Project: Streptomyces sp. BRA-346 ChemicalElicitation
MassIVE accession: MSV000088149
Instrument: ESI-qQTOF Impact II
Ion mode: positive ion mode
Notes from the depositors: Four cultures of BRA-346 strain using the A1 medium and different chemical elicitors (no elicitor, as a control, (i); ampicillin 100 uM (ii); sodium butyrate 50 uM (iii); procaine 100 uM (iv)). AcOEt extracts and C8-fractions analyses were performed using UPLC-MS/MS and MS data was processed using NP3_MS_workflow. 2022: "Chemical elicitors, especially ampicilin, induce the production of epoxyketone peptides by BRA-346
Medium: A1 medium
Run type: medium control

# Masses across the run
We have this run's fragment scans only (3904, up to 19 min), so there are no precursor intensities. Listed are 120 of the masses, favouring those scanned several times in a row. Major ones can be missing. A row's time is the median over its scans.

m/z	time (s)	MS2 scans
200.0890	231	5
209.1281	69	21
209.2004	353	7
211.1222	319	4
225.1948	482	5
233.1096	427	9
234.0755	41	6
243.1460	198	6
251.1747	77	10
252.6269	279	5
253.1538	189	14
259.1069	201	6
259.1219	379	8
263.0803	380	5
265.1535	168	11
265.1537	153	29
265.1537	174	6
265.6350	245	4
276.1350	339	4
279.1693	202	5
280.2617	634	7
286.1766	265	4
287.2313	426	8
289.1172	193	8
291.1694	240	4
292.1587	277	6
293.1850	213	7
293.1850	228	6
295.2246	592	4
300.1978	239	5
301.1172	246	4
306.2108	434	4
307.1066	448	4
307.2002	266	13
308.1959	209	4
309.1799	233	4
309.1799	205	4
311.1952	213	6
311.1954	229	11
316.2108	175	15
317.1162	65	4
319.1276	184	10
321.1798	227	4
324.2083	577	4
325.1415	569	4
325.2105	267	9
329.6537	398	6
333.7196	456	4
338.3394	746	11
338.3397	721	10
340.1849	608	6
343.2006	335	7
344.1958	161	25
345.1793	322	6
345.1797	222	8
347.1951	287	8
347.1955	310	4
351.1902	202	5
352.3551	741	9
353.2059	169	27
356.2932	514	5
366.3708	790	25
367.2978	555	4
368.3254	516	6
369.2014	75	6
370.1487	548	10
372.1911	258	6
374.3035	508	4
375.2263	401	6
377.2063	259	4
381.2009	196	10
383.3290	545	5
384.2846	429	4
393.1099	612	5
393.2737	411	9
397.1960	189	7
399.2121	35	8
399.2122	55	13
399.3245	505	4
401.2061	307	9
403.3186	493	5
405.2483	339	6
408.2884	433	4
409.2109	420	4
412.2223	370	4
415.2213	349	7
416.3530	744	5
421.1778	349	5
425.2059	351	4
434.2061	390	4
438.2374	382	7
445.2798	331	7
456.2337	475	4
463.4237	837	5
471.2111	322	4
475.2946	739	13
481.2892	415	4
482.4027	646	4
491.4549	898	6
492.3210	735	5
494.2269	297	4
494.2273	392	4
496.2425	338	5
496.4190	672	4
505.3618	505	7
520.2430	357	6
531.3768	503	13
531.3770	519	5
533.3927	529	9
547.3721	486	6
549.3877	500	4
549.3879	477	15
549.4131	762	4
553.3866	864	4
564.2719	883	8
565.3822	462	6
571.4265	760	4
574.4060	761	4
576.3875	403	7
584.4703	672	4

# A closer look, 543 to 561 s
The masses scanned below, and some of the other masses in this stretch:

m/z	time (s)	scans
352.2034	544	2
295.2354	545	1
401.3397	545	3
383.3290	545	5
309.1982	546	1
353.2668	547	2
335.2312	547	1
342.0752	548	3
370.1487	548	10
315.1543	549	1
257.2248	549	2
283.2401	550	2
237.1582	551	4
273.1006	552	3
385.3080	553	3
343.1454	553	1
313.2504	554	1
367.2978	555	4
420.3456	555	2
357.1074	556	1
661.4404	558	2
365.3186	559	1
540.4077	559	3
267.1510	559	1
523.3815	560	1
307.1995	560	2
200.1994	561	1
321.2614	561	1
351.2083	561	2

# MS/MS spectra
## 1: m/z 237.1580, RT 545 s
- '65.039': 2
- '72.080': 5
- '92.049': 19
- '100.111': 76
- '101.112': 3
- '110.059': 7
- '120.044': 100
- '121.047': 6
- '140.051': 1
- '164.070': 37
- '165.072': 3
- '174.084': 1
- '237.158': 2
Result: Neutral formula C13H20N2O2 ([M+H]+); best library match Procaine, SMILES CCN(CC)CCOC(=O)c1ccc(N)cc1. Compound class: Benzene and substituted derivatives.
Peak assignments:
  m/z 237.158 C13H21N2O2+ precursor
  m/z 164.070 C9H10NO2+ from *CCOC(=O)c1ccc(N)cc1
  m/z 100.111 C6H14N+
  m/z 92.049 C6H6N+
  m/z 72.080 C4H10N+ from *N(CC)CC

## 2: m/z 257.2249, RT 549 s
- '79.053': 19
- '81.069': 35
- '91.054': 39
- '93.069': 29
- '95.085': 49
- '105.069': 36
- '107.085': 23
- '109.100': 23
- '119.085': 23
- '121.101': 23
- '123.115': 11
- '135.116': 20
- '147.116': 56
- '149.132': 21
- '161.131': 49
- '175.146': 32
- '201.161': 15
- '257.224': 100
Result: The ion is C19H29+. Estimated probability 1.00. Likely class: Steroids and steroid derivatives.
Peak assignments:
  m/z 257.224 C19H29+ precursor
  m/z 175.146 C13H19+ loss of C6H10
  m/z 161.131 C12H17+ loss of C7H12
  m/z 149.132 C11H17+
  m/z 147.116 C11H15+
  m/z 135.116 C10H15+
  m/z 123.115 C9H15+
  m/z 121.101 C9H13+
  m/z 119.085 C9H11+
  m/z 109.100 C8H13+
  m/z 107.085 C8H11+
  m/z 105.069 C8H9+
  m/z 95.085 C7H11+
  m/z 93.069 C7H9+
  m/z 91.054 C7H7+
  m/z 81.069 C6H9+
  m/z 79.053 C6H7+
Candidates, with the chance of each:
  Androstane-3,17-diol, CC12CCC3C(CCC4CC(O)CCC43C)C1CCC2O as [M+H-2H2O]+ 17%
  CC12CCCC1C1CC=C3CC(O)CCC3(C)C1CC2 as [M+H-H2O]+ 9%
  CC12CCCC=C1CCC1C2CCC2(C)C(O)CCC12 as [M+H-H2O]+ 9%
  something else 65%

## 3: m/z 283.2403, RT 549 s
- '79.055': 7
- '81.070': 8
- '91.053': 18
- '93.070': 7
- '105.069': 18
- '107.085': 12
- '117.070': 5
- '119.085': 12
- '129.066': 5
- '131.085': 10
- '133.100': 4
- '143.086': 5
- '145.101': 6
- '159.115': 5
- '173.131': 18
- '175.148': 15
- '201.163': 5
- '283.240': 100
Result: The ion is C21H31+. Estimated probability 0.95.
Peak assignments:
  m/z 283.240 C21H31+ precursor
  m/z 201.163 C15H21+ loss of C6H10
  m/z 175.148 C13H19+
  m/z 173.131 C13H17+
  m/z 159.115 C12H15+
  m/z 145.101 C11H13+
  m/z 143.086 C11H11+
  m/z 133.100 C10H13+
  m/z 131.085 C10H11+
  m/z 119.085 C9H11+
  m/z 117.070 C9H9+
  m/z 107.085 C8H11+
  m/z 105.069 C8H9+
  m/z 93.070 C7H9+
  m/z 91.053 C7H7+
  m/z 81.070 C6H9+
Candidates for C21H34O2 [M+H-2H2O]+, with the chance of each:
  C=CC1CCC2C3C(O)CC4CC(O)CCC4(C)C3CCC12C 15%
  C=CC1CCC2C3CCC4CC(O)CCC4(C)C3CC(O)C12C 9%
  something else 76%

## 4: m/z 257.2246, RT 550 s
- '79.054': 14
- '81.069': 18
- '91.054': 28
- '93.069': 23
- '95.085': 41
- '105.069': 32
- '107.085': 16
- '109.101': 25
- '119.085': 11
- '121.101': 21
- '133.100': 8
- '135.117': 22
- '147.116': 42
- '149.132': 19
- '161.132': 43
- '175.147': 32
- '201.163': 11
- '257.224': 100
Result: The ion is C19H29+. Estimated probability 1.00. Likely class: Steroids and steroid derivatives.
Peak assignments:
  m/z 257.224 C19H29+ precursor
  m/z 201.163 C15H21+ loss of C4H8
  m/z 175.147 C13H19+ loss of C6H10
  m/z 161.132 C12H17+ loss of C7H12
  m/z 149.132 C11H17+
  m/z 147.116 C11H15+
  m/z 135.117 C10H15+
  m/z 133.100 C10H13+
  m/z 121.101 C9H13+
  m/z 119.085 C9H11+
  m/z 109.101 C8H13+
  m/z 107.085 C8H11+
  m/z 105.069 C8H9+
  m/z 95.085 C7H11+
  m/z 93.069 C7H9+
  m/z 91.054 C7H7+
  m/z 81.069 C6H9+
  m/z 79.054 C6H7+
Candidates, with the chance of each:
  Androstane-3,17-diol, CC12CCC3C(CCC4CC(O)CCC43C)C1CCC2O as [M+H-2H2O]+ 17%
  CC12CCCC1C1CC=C3CC(O)CCC3(C)C1CC2 as [M+H-H2O]+ 9%
  CC12CCCC=C1CCC1C2CCC2(C)C(O)CCC12 as [M+H-H2O]+ 9%
  something else 65%

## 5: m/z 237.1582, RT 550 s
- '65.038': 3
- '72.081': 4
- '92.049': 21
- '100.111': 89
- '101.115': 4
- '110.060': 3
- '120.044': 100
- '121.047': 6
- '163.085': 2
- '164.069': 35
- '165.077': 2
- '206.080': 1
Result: [M+H]+ of Procaine (C13H20N2O2); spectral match. CCN(CC)CCOC(=O)c1ccc(N)cc1.
Peak assignments:
  m/z 164.069 C9H10NO2+ from *CCOC(=O)c1ccc(N)cc1
  m/z 100.111 C6H14N+
  m/z 92.049 C6H6N+
  m/z 72.081 C4H10N+ from *N(CC)CC

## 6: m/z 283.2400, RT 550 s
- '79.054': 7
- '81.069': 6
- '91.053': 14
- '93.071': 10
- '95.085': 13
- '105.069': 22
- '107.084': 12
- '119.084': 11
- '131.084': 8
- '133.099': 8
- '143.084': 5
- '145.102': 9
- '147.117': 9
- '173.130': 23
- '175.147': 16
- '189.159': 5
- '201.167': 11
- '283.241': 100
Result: The ion is C21H31+. Estimated probability 0.95.
Peak assignments:
  m/z 283.241 C21H31+ precursor
  m/z 175.147 C13H19+
  m/z 173.130 C13H17+
  m/z 147.117 C11H15+
  m/z 143.084 C11H11+
  m/z 133.099 C10H13+
  m/z 131.084 C10H11+
  m/z 119.084 C9H11+
  m/z 107.084 C8H11+
  m/z 105.069 C8H9+
  m/z 95.085 C7H11+
  m/z 91.053 C7H7+
  m/z 81.069 C6H9+
  m/z 79.054 C6H7+
Candidates for C21H34O2 [M+H-2H2O]+, with the chance of each:
  C=CC1CCC2C3C(O)CC4CC(O)CCC4(C)C3CCC12C 15%
  C=CC1CCC2C3CCC4CC(O)CCC4(C)C3CC(O)C12C 9%
  something else 76%

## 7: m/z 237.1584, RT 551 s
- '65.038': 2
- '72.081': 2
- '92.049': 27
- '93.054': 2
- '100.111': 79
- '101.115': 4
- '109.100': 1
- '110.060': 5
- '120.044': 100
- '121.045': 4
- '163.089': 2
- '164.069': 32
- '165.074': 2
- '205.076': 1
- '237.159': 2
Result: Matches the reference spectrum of Procaine. Formula C13H20N2O2, ion [M+H]+, structure CCN(CC)CCOC(=O)c1ccc(N)cc1.
Peak assignments:
  m/z 237.159 C13H21N2O2+ precursor
  m/z 164.069 C9H10NO2+ from *CCOC(=O)c1ccc(N)cc1
  m/z 100.111 C6H14N+
  m/z 92.049 C6H6N+
  m/z 72.081 C4H10N+ from *N(CC)CC

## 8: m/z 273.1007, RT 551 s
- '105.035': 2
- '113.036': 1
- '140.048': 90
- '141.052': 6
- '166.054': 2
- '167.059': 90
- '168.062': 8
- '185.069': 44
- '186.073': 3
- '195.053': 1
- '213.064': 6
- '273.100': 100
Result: Tentatively phenyl(9H-pyrido[3,4-b]indol-1-yl)methanone, O=C(c1ccccc1)c1nccc2c1[nH]c1ccccc12 (C18H12N2O, [M+H]+). Estimated probability 0.68.
Peak assignments:
  m/z 273.100 C18H13N2O+ precursor
  m/z 185.069 C11H9N2O+ loss of C7H4
  m/z 167.059 C11H7N2+
  m/z 140.048 C10H6N+
Candidates for C18H12N2O [M+H]+, with the chance of each:
  phenyl(9H-pyrido[3,4-b]indol-1-yl)methanone, O=C(c1ccccc1)c1nccc2c1[nH]c1ccccc12 68%
  something else 32%

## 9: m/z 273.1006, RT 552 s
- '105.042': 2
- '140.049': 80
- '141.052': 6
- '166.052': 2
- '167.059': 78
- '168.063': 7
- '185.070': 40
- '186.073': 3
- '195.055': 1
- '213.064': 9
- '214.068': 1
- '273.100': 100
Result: Tentatively phenyl(9H-pyrido[3,4-b]indol-1-yl)methanone, O=C(c1ccccc1)c1nccc2c1[nH]c1ccccc12 (C18H12N2O, [M+H]+). Estimated probability 0.68.
Peak assignments:
  m/z 273.100 C18H13N2O+ precursor
  m/z 185.070 C11H9N2O+ loss of C7H4
  m/z 167.059 C11H7N2+
  m/z 140.049 C10H6N+
Candidates for C18H12N2O [M+H]+, with the chance of each:
  phenyl(9H-pyrido[3,4-b]indol-1-yl)methanone, O=C(c1ccccc1)c1nccc2c1[nH]c1ccccc12 68%
  something else 32%

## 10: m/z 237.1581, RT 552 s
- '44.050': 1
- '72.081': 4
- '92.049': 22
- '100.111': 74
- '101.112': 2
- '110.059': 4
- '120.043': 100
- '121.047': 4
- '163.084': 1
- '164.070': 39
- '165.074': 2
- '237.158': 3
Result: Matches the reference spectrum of Procaine. Formula C13H20N2O2, ion [M+H]+, structure CCN(CC)CCOC(=O)c1ccc(N)cc1.
Peak assignments:
  m/z 237.158 C13H21N2O2+ precursor
  m/z 164.070 C9H10NO2+ from *CCOC(=O)c1ccc(N)cc1
  m/z 100.111 C6H14N+
  m/z 92.049 C6H6N+
  m/z 72.081 C4H10N+ from *N(CC)CC

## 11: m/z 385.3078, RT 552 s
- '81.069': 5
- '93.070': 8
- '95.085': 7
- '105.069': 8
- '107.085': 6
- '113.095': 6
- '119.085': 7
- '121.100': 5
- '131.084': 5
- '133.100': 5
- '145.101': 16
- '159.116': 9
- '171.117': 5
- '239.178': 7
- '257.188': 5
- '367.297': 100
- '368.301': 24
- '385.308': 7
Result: The ion is C26H41O2+. Estimated probability 1.00. Likely class: Steroids and steroid derivatives.
Peak assignments:
  m/z 385.308 C26H41O2+ precursor
  m/z 367.297 C26H39O+ loss of H2O
  m/z 257.188 C18H25O+
  m/z 239.178 C18H23+
  m/z 171.117 C13H15+
  m/z 159.116 C12H15+
  m/z 145.101 C11H13+
  m/z 133.100 C10H13+
  m/z 131.084 C10H11+
  m/z 121.100 C9H13+
  m/z 119.085 C9H11+
  m/z 113.095 C7H13O+
  m/z 107.085 C8H11+
  m/z 105.069 C8H9+
  m/z 95.085 C7H11+
  m/z 93.070 C7H9+
  m/z 81.069 C6H9+

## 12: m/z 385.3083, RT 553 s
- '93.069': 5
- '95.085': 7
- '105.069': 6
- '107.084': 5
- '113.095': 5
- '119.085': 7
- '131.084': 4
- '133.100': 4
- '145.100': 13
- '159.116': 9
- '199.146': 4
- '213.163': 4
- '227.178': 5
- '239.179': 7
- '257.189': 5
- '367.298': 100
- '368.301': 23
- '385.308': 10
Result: The ion is C26H41O2+. Estimated probability 1.00. Likely class: Steroids and steroid derivatives.
Peak assignments:
  m/z 385.308 C26H41O2+ precursor
  m/z 367.298 C26H39O+ loss of H2O
  m/z 257.189 C18H25O+
  m/z 239.179 C18H23+
  m/z 227.178 C17H23+
  m/z 213.163 C16H21+
  m/z 199.146 C15H19+
  m/z 159.116 C12H15+
  m/z 145.100 C11H13+
  m/z 133.100 C10H13+
  m/z 131.084 C10H11+
  m/z 119.085 C9H11+
  m/z 113.095 C7H13O+
  m/z 107.084 C8H11+
  m/z 105.069 C8H9+
  m/z 95.085 C7H11+
  m/z 93.069 C7H9+

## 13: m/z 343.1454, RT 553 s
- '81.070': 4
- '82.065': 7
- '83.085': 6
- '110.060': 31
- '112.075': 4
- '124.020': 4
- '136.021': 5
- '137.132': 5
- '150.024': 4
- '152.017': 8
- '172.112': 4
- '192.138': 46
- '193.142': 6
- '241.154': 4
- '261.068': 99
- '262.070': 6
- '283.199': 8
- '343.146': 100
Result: Tentative composition C19H23N2O2S+. Estimated probability 0.57.
Peak assignments:
  m/z 343.146 C19H23N2O2S+ precursor
  m/z 261.068 C13H13N2O2S+ loss of C6H10
  m/z 192.138 C12H18NO+
  m/z 172.112 C12H14N+
  m/z 152.017 C7H6NOS+
  m/z 137.132 C10H17+
  m/z 136.021 C7H6NS+
  m/z 110.060 C6H8NO+
  m/z 83.085 C6H11+
  m/z 82.065 C5H8N+
  m/z 81.070 C6H9+

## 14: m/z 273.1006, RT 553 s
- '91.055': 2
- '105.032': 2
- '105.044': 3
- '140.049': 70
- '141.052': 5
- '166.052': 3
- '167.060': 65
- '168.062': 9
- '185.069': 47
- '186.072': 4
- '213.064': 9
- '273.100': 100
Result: Tentatively phenyl(9H-pyrido[3,4-b]indol-1-yl)methanone, O=C(c1ccccc1)c1nccc2c1[nH]c1ccccc12 (C18H12N2O, [M+H]+). Estimated probability 0.67.
Peak assignments:
  m/z 273.100 C18H13N2O+ precursor
  m/z 185.069 C11H9N2O+ loss of C7H4
  m/z 167.060 C11H7N2+
  m/z 140.049 C10H6N+
Candidates for C18H12N2O [M+H]+, with the chance of each:
  phenyl(9H-pyrido[3,4-b]indol-1-yl)methanone, O=C(c1ccccc1)c1nccc2c1[nH]c1ccccc12 67%
  something else 33%

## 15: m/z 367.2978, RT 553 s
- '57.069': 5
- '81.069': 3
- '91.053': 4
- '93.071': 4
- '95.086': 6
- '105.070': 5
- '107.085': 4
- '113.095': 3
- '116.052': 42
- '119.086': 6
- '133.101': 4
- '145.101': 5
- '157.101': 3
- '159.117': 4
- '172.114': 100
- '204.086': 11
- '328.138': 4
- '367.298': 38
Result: The ion is C26H39O+. This ion alone may not settle the call. Some main peaks are unassigned, so the spectrum may be mixed.

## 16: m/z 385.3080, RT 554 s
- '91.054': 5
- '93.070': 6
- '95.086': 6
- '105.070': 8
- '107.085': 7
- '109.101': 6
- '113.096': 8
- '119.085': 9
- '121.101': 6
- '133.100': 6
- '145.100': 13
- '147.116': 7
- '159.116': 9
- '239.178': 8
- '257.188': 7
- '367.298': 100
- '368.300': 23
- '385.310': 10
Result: The ion is C26H41O2+. Estimated probability 1.00.
Peak assignments:
  m/z 385.310 C26H41O2+ precursor
  m/z 367.298 C26H39O+ loss of H2O
  m/z 257.188 C18H25O+
  m/z 239.178 C18H23+
  m/z 159.116 C12H15+
  m/z 147.116 C11H15+
  m/z 145.100 C11H13+
  m/z 133.100 C10H13+
  m/z 121.101 C9H13+
  m/z 119.085 C9H11+
  m/z 113.096 C7H13O+
  m/z 109.101 C8H13+
  m/z 107.085 C8H11+
  m/z 105.070 C8H9+
  m/z 95.086 C7H11+
  m/z 93.070 C7H9+
  m/z 91.054 C7H7+

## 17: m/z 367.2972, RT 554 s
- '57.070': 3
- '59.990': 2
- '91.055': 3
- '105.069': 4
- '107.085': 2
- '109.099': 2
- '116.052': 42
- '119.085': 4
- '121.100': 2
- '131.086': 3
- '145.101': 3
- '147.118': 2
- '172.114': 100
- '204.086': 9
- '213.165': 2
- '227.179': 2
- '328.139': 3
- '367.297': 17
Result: The ion is C26H39O+. This ion alone may not settle the call. Some main peaks are unassigned, so the spectrum may be mixed.

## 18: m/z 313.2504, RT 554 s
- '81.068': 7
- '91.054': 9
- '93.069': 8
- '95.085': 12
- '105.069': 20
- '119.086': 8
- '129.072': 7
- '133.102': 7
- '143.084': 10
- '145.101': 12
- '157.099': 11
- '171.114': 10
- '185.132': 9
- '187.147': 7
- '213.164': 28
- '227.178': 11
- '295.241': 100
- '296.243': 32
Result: Tentative composition C22H33O+. Estimated probability 0.84.
Peak assignments:
  m/z 295.241 C22H31+ loss of H2O
  m/z 227.178 C17H23+ loss of C5H10O
  m/z 187.147 C14H19+
  m/z 185.132 C14H17+
  m/z 145.101 C11H13+
  m/z 143.084 C11H11+
  m/z 133.102 C10H13+
  m/z 105.069 C8H9+
  m/z 95.085 C7H11+
  m/z 93.069 C7H9+
  m/z 91.054 C7H7+
Candidates for C22H32O [M+H]+, with the chance of each:
  C=CC12CCC(CC)=CC1=CCC1C2CCC2(C)C(O)CCC12 15%
  something else 85%

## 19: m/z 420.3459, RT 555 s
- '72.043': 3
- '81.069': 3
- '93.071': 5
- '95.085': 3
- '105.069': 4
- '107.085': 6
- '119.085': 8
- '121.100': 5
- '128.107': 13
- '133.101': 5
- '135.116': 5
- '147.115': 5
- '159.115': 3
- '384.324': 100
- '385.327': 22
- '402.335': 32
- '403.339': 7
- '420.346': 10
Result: Level 3: C26H45NO3 | [M+H]+ | CC(CCC(=O)N(C)C)C1CCC2C3CCC4CC(O)CCC4(C)C3CC(O)C12C or isomer The isomer CC(CCC(=O)N(C)C)C1CCC2C3C(O)CC4CC(O)CCC4(C)C3CCC12C fits about as well.
Peak assignments:
  m/z 420.346 C26H46NO3+ precursor
  m/z 384.324 C26H42NO+ loss of 2 H2O
  m/z 159.115 C12H15+
  m/z 147.115 C11H15+
  m/z 135.116 C10H15+
  m/z 133.101 C10H13+
  m/z 128.107 C7H14NO+
  m/z 107.085 C8H11+
  m/z 105.069 C8H9+
  m/z 95.085 C7H11+
  m/z 93.071 C7H9+
  m/z 72.043 C3H6NO+

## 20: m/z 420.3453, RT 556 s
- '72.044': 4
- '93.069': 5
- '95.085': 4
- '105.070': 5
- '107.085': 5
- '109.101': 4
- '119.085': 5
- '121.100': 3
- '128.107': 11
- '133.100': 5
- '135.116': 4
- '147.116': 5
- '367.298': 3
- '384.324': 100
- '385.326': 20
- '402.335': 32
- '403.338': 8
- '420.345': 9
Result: Likely CC(CCC(=O)N(C)C)C1CCC2C3CCC4CC(O)CCC4(C)C3CC(O)C12C or a close isomer (C26H45NO3, [M+H]+). Estimated probability 0.77. Likely class: Steroids and steroid derivatives.
Peak assignments:
  m/z 420.345 C26H46NO3+ precursor
  m/z 402.335 C26H44NO2+ loss of H2O
  m/z 384.324 C26H42NO+ loss of 2 H2O
  m/z 147.116 C11H15+
  m/z 135.116 C10H15+
  m/z 133.100 C10H13+
  m/z 128.107 C7H14NO+
  m/z 119.085 C9H11+
  m/z 109.101 C8H13+
  m/z 107.085 C8H11+
  m/z 105.070 C8H9+
  m/z 93.069 C7H9+

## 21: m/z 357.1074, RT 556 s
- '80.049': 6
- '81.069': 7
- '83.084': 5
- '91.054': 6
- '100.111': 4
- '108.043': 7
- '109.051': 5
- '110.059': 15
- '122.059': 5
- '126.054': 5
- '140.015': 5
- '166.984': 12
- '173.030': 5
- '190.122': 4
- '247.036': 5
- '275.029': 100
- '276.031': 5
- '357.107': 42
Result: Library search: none. No formula scored well. Fragments with one fitting formula: 91.054 C7H7+, 83.084 C6H11+, 80.049 C5H6N+.

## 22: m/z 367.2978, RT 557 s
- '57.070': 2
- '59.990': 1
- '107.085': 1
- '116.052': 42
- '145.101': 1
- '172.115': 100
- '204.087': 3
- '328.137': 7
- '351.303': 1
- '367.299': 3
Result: The ion is C26H39O+. This ion alone may not settle the call. Some main peaks are unassigned, so the spectrum may be mixed.

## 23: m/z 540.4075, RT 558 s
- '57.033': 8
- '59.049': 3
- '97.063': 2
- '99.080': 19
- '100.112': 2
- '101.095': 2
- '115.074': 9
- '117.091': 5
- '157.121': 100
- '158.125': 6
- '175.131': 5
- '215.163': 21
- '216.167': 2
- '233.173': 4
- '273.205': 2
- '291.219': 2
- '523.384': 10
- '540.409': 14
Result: Ion C27H58NO9+, likely [M+NH4]+ of C27H54O9; structure open. Estimated probability 0.98. Likely class: Organooxygen compounds.
Peak assignments:
  m/z 540.409 C27H58NO9+ precursor
  m/z 523.384 C27H55O9+ loss of NH3
  m/z 215.163 C12H23O3+
  m/z 175.131 C9H19O3+
  m/z 157.121 C9H17O2+
  m/z 117.091 C6H13O2+
  m/z 115.074 C6H11O2+
  m/z 99.080 C6H11O+
  m/z 57.033 C3H5O+
Candidates for C27H54O9 [M+NH4]+, with the chance of each:
  C=CCOCC(C)OCC(C)OCC(C)OCC(C)OCC(C)OCC(C)OCC(C)OCC(C)O (in silico) 14%
  C=CCOC(C)COC(C)COC(C)COC(C)COC(C)COC(C)COC(C)COC(C)CO (in silico) 9%
  something else 77%

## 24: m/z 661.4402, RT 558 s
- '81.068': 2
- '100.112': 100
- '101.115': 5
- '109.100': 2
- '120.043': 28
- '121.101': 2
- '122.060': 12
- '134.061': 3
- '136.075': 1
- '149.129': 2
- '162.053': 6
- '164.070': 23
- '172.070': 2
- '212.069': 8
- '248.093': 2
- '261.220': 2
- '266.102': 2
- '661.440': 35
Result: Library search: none. Ranked ion formulas (unconfirmed): C37H61N2O8+ 0.10. Fragments with one fitting formula: 100.112 C6H14N+.

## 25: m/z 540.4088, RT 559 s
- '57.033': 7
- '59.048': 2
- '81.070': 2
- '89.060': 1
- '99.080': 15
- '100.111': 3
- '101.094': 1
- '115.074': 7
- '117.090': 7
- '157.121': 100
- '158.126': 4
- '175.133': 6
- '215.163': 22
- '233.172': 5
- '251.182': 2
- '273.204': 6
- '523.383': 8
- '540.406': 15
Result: Ion C27H58NO9+, likely [M+NH4]+ of C27H54O9; structure open. Estimated probability 0.98. Likely class: Organooxygen compounds.
Peak assignments:
  m/z 540.406 C27H58NO9+ precursor
  m/z 523.383 C27H55O9+ loss of NH3
  m/z 273.204 C15H29O4+
  m/z 233.172 C12H25O4+
  m/z 215.163 C12H23O3+
  m/z 175.133 C9H19O3+
  m/z 157.121 C9H17O2+
  m/z 117.090 C6H13O2+
  m/z 115.074 C6H11O2+
  m/z 99.080 C6H11O+
  m/z 57.033 C3H5O+
Candidates for C27H54O9 [M+NH4]+, with the chance of each:
  C=CCOCC(C)OCC(C)OCC(C)OCC(C)OCC(C)OCC(C)OCC(C)OCC(C)O (in silico) 14%
  C=CCOC(C)COC(C)COC(C)COC(C)COC(C)COC(C)COC(C)COC(C)CO (in silico) 9%
  something else 77%

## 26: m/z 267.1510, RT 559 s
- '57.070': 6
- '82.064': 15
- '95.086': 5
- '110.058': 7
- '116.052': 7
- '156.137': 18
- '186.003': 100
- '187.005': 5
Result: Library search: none. No formula scored well. Fragments with one fitting formula: 82.064 C5H8N+, 57.070 C4H9+.

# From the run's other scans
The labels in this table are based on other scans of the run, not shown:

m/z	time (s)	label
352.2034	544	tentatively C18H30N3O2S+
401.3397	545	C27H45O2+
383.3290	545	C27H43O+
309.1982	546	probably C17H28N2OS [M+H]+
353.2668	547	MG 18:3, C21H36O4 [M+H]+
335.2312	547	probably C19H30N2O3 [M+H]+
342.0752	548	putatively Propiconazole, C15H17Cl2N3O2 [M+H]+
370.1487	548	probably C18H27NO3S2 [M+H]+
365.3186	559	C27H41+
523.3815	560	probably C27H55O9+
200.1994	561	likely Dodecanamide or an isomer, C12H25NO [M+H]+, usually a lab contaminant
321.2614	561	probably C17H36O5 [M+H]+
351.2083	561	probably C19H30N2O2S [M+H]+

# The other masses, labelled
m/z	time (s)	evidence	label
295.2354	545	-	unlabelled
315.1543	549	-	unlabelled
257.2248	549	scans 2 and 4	C19H29+
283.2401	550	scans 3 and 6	C21H31+
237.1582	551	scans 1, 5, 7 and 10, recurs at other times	putatively Procaine, C13H20N2O2 [M+H]+ (perhaps background, or a peak's tail)
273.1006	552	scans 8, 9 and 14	tentatively phenyl(9H-pyrido[3,4-b]indol-1-yl)methanone, C18H12N2O [M+H]+
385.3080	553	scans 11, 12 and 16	C26H41O2+
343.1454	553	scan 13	tentatively C19H23N2O2S+
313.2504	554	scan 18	tentatively C22H33O+
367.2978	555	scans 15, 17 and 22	probably C26H39O+ (the spectrum may be mixed)
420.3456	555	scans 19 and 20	likely CC(CCC(=O)N(C)C)C1CCC2C3CCC4CC(O)CCC4(C)C3CC(O)C12C or an isomer, C26H45NO3 [M+H]+
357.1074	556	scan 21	unlabelled
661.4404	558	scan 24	unlabelled
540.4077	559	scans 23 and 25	probably C27H54O9 [M+NH4]+
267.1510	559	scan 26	unlabelled
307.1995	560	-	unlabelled